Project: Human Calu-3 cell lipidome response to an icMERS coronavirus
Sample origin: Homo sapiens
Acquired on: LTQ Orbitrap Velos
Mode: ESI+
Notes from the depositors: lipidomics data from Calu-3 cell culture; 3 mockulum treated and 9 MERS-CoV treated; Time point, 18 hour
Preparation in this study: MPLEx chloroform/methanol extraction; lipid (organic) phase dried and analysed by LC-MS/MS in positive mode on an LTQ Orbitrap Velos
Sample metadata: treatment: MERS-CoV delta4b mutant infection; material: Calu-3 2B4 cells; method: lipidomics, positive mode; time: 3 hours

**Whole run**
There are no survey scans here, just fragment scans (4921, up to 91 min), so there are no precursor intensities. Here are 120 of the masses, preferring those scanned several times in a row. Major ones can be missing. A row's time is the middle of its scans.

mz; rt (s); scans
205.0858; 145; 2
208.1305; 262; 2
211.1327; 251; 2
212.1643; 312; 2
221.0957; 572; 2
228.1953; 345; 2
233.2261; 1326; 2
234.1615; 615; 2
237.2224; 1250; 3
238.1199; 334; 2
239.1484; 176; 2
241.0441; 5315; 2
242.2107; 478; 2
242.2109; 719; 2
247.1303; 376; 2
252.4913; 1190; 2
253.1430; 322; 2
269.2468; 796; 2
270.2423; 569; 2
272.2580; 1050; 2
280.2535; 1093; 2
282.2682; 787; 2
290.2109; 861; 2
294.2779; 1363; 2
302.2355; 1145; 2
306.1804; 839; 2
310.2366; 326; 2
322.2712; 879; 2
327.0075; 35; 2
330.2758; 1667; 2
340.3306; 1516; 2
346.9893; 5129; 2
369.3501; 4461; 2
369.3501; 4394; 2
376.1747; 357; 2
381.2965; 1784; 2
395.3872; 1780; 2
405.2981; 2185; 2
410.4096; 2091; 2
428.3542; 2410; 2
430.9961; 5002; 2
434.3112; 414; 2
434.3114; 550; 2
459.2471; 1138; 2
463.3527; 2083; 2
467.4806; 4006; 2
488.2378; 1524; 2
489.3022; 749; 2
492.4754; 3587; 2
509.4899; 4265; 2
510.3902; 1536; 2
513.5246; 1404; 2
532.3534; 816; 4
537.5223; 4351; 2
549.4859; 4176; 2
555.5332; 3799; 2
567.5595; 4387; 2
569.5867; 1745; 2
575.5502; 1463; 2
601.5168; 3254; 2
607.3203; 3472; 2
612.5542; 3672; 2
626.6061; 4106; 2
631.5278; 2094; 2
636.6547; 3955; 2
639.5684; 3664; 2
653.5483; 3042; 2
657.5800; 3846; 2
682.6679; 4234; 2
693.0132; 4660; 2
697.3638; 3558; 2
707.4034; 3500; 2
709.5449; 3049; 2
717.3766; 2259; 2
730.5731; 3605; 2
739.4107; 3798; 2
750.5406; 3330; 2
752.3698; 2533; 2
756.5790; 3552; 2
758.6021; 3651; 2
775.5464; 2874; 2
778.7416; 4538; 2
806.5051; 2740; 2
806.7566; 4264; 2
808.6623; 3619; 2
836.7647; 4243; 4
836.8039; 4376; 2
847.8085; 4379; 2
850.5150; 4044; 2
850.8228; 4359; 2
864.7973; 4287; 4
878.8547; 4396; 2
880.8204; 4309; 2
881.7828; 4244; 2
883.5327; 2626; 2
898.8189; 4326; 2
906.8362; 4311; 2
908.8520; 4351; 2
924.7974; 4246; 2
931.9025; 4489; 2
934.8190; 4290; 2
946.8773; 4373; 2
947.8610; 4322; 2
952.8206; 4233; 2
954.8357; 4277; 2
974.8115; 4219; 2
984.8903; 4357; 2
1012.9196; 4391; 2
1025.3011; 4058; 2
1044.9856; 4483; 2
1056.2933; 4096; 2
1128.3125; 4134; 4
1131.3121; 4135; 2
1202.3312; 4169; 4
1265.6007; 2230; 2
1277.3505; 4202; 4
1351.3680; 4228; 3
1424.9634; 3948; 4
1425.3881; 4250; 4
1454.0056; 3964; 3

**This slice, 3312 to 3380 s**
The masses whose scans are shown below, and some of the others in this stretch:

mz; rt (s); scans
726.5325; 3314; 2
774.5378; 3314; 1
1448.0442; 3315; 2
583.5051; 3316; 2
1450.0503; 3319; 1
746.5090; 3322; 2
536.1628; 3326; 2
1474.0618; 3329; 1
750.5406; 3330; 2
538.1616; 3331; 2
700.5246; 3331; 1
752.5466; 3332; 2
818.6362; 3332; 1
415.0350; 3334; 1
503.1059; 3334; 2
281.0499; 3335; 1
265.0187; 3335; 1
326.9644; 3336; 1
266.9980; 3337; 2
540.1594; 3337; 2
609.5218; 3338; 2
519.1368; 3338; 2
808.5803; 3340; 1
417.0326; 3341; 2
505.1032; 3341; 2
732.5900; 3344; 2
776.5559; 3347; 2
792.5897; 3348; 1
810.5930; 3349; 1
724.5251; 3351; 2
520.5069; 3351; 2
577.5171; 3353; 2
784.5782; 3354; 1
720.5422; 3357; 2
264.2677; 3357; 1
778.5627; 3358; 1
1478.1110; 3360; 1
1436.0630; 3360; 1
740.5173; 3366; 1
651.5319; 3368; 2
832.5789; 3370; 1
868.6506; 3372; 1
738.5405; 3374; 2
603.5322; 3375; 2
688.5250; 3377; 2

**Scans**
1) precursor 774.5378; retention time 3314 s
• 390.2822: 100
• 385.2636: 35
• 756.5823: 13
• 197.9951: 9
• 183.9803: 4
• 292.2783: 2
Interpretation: Best ion formula, uncertain: C45H77NO7P+.

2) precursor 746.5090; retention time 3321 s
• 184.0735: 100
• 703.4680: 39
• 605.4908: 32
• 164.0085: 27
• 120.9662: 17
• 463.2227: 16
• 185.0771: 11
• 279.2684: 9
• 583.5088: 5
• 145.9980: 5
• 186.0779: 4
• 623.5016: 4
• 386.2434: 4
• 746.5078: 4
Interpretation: Best ion formula, uncertain: C41H74NNaO7P+. (p = 0.70). Class: Glycerophospholipids. This scan alone may not settle the call.
Annotated peaks:
  145.9980 C2H6NNaO3P+
  164.0085 C2H8NNaO4P+
  279.2684 C19H35O+
  463.2227 C23H37NaO6P+
  605.4908 C39H66NaO3+
  703.4680 C39H69NaO7P+ (loss of C2H5N)
  746.5078 precursor

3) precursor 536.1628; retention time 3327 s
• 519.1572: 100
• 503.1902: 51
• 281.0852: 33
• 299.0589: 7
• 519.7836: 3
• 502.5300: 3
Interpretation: Reads as siloxane background ion. This scan alone may not settle the call. (p = 0.93)

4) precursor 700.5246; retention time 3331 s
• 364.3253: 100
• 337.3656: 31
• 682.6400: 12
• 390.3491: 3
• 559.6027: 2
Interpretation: Ion formula C39H75NO7P+; adduct and structure open. (p = 0.97) Class: Glycerophospholipids. This scan alone may not settle the call.

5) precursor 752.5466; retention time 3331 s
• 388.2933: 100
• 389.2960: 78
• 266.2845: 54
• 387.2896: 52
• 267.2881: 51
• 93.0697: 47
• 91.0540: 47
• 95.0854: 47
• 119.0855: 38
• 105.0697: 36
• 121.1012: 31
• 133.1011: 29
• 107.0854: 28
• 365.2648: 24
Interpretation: Low-mass fragments fit 133.1011 C10H13+, 121.1012 C9H13+, 119.0855 C9H11+, 107.0854 C8H11+, 105.0697 C8H9+, 95.0854 C7H11+, 93.0697 C7H9+, 91.0540 C7H7+. No formula scored well. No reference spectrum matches.

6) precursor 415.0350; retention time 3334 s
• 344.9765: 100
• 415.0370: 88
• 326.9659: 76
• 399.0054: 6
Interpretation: Reads as inorganic or metal-containing ion. (p = 0.80)

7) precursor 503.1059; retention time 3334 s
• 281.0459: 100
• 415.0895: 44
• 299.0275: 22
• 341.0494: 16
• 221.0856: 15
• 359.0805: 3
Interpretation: Reads as siloxane background ion. This scan alone may not settle the call. (p = 0.93)

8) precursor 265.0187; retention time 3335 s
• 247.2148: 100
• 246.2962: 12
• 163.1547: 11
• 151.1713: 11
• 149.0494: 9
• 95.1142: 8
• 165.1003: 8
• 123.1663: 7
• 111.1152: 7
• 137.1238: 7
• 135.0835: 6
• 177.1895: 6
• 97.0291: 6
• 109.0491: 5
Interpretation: Reads as inorganic or metal-containing ion. This scan alone may not settle the call. (p = 0.78)

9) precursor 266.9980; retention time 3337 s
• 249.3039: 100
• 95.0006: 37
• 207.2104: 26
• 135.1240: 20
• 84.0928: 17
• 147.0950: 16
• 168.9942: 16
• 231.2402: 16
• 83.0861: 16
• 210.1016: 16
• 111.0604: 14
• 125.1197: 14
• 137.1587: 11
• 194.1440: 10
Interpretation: Reads as inorganic or metal-containing ion. This scan alone may not settle the call. (p = 0.78)

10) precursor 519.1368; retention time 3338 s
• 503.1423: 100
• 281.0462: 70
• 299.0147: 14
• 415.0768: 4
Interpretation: Reads as siloxane background ion. This scan alone may not settle the call. (p = 0.93)

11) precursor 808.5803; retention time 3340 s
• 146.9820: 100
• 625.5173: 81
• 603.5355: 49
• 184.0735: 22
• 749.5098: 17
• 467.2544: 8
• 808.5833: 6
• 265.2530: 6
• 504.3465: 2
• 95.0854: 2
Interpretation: Ion formula C44H84NNaO8P+; adduct and structure open. (p = 0.93). Class: Glycerophospholipids. This scan alone may not settle the call.
Annotated peaks:
  146.9820 C2H5NaO4P+
  265.2530 C18H33O+
  467.2544 C23H41NaO6P+
  603.5355 C39H71O4+
  749.5098 C41H75NaO8P+ (loss of C3H9N)
  808.5833 precursor

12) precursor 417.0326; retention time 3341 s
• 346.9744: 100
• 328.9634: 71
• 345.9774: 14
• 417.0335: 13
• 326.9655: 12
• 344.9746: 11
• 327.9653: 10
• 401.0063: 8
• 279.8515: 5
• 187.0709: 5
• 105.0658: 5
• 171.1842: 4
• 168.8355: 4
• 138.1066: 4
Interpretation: Reads as inorganic or metal-containing ion. (p = 0.80)

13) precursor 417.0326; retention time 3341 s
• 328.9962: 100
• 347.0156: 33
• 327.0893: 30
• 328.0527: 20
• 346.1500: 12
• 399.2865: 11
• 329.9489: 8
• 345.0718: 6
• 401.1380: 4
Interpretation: Reads as inorganic or metal-containing ion. This scan alone may not settle the call. (p = 0.78)

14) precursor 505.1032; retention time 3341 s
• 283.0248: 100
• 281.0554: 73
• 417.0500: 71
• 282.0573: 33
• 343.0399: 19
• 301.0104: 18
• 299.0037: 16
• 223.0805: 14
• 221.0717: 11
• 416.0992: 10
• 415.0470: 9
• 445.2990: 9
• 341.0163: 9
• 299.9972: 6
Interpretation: Reads as siloxane background ion. This scan alone may not settle the call. (p = 0.93)

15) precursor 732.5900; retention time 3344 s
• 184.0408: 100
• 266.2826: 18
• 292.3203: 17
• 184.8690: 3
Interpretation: Best ion formula, uncertain: C41H83NO7P+. This scan alone may not settle the call.

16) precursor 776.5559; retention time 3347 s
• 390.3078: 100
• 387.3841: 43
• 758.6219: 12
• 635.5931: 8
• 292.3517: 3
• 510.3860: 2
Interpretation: Ion formula C45H79NO7P+; adduct and structure open. This scan alone may not settle the call.

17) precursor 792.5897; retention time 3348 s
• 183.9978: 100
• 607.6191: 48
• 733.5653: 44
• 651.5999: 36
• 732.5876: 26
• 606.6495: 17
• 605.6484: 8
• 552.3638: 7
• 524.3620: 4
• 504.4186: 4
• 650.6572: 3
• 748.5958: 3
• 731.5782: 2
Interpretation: Best ion formula, uncertain: C46H83NO7P+. This scan alone may not settle the call. Some main peaks are unassigned, so the spectrum may be mixed.

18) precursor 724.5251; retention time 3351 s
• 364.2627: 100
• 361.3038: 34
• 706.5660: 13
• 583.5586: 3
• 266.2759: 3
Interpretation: Best ion formula, uncertain: C41H75NO7P+. (p = 0.80) Class: Glycerophospholipids.

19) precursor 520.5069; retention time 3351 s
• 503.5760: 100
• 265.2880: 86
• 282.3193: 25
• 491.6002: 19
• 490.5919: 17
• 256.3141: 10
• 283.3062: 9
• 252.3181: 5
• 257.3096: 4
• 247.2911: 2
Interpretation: Ion formula C34H66NO2+; adduct and structure open. This scan alone may not settle the call. Some main peaks are unassigned, so the spectrum may be mixed.

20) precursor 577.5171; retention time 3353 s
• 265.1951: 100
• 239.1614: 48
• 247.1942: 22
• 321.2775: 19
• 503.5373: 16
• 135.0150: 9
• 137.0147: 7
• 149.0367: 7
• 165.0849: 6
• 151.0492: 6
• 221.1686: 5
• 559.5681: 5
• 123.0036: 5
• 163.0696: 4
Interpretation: Best ion formula, uncertain: C37H69O4+.

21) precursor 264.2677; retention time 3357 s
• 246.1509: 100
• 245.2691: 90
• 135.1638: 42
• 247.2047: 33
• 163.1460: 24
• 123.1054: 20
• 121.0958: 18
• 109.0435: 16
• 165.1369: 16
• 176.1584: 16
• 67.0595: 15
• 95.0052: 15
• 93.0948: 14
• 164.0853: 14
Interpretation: Best ion formula, uncertain: C18H34N+. Some main peaks are unassigned, so the spectrum may be mixed.

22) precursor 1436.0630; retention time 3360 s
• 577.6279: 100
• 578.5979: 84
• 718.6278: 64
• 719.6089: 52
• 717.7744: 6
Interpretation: Best ion formula, uncertain: C78H153N2O16P2+. Another ion of the same compound would help confirm this. Some main peaks are unassigned, so the spectrum may be mixed.

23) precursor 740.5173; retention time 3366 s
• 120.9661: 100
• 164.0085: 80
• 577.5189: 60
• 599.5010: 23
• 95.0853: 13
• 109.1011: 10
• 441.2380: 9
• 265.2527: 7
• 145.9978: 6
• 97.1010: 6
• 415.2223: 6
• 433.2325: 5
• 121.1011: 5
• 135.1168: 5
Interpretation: Ion formula C39H76NNaO8P+; adduct and structure open. (p = 0.93). Class: Glycerophospholipids.
Annotated peaks:
  95.0853 C7H11+
  97.1010 C7H13+
  109.1011 C8H13+
  121.1011 C9H13+
  135.1168 C10H15+
  145.9978 C2H6NNaO3P+
  164.0085 C2H8NNaO4P+
  265.2527 C18H33O+
  415.2223 C19H37NaO6P+
  433.2325 C19H39NaO7P+
  441.2380 C21H39NaO6P+
  599.5010 C37H68NaO4+

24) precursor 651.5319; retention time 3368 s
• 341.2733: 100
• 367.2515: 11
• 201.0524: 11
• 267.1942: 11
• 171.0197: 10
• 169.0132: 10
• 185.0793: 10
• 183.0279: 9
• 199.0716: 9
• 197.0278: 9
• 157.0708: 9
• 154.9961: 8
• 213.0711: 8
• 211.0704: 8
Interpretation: Ion formula C43H71O4+; adduct and structure open. This scan alone may not settle the call. Some main peaks are unassigned, so the spectrum may be mixed.

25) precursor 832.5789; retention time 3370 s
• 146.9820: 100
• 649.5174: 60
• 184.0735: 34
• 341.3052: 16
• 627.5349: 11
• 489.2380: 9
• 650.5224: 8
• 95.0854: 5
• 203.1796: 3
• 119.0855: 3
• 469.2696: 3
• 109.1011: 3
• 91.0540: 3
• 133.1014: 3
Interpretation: Ion C46H84NNaO8P+, likely [M+Na]+ of C46H84NO8P; structure open. (p = 0.73). Class: Glycerophospholipids.
Annotated peaks:
  95.0854 C7H11+
  146.9820 C2H5NaO4P+
  341.3052 C21H41O3+
  489.2380 C25H39NaO6P+

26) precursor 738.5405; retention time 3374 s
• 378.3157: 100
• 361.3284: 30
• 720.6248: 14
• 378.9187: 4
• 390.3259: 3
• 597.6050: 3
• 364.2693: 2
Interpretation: Ion formula C42H77NO7P+; adduct and structure open. (p = 0.98). Class: Glycerophospholipids. This scan alone may not settle the call.
Annotated peaks:
  378.3157 C27H40N+

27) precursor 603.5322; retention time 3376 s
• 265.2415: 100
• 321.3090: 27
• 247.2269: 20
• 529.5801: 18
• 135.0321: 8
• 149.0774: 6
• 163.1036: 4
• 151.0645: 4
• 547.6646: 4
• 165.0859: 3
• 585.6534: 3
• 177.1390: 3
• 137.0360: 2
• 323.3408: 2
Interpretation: Ion formula C39H71O4+; adduct and structure open. This scan alone may not settle the call. Some main peaks are unassigned, so the spectrum may be mixed.

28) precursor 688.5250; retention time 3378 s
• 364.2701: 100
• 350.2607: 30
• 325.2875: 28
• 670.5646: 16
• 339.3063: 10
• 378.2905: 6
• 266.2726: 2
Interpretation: Ion formula C38H75NO7P+; adduct and structure open. This scan alone may not settle the call.

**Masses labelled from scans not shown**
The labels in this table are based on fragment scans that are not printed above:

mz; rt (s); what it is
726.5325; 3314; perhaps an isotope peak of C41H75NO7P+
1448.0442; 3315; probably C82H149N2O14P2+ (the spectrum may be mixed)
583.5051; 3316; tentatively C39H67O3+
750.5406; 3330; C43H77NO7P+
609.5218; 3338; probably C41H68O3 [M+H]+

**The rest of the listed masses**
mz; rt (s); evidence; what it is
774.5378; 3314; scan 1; tentatively C45H77NO7P+
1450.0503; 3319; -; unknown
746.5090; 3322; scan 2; tentatively C41H74NNaO7P+
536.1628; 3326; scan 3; probably a siloxane background ion
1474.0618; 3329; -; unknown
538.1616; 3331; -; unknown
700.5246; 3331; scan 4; probably C39H75NO7P+
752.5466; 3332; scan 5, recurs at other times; unknown (perhaps background, or a peak's tail)
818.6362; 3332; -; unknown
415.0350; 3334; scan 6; probably an inorganic or metal-containing ion
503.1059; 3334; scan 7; probably a siloxane background ion
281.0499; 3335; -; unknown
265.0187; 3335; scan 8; probably an inorganic or metal-containing ion
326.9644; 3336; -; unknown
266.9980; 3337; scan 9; probably an inorganic or metal-containing ion
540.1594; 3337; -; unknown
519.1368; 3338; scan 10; probably a siloxane background ion
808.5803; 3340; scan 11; probably C44H84NNaO8P+
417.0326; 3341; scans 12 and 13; probably an inorganic or metal-containing ion
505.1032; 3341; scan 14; probably a siloxane background ion
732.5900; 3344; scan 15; tentatively C41H83NO7P+
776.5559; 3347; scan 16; probably C45H79NO7P+
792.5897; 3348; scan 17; tentatively C46H83NO7P+ (the spectrum may be mixed)
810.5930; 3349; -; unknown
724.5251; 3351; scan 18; tentatively C41H75NO7P+
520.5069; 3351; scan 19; probably C34H66NO2+ (the spectrum may be mixed)
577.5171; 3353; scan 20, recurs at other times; tentatively C37H69O4+ (perhaps background, or a peak's tail)
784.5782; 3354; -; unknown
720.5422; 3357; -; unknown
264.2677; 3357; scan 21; tentatively C18H34N+ (the spectrum may be mixed)
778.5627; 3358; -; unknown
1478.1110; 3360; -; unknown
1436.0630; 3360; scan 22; tentatively C78H153N2O16P2+ (the spectrum may be mixed)
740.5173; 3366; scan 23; C39H76NNaO8P+
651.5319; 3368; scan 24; probably C43H71O4+ (the spectrum may be mixed)
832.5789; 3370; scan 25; probably C46H84NO8P [M+Na]+
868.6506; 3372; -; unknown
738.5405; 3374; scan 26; probably C42H77NO7P+
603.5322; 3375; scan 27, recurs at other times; probably C39H71O4+ (the spectrum may be mixed) (perhaps background, or a peak's tail)
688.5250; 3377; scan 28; probably C38H75NO7P+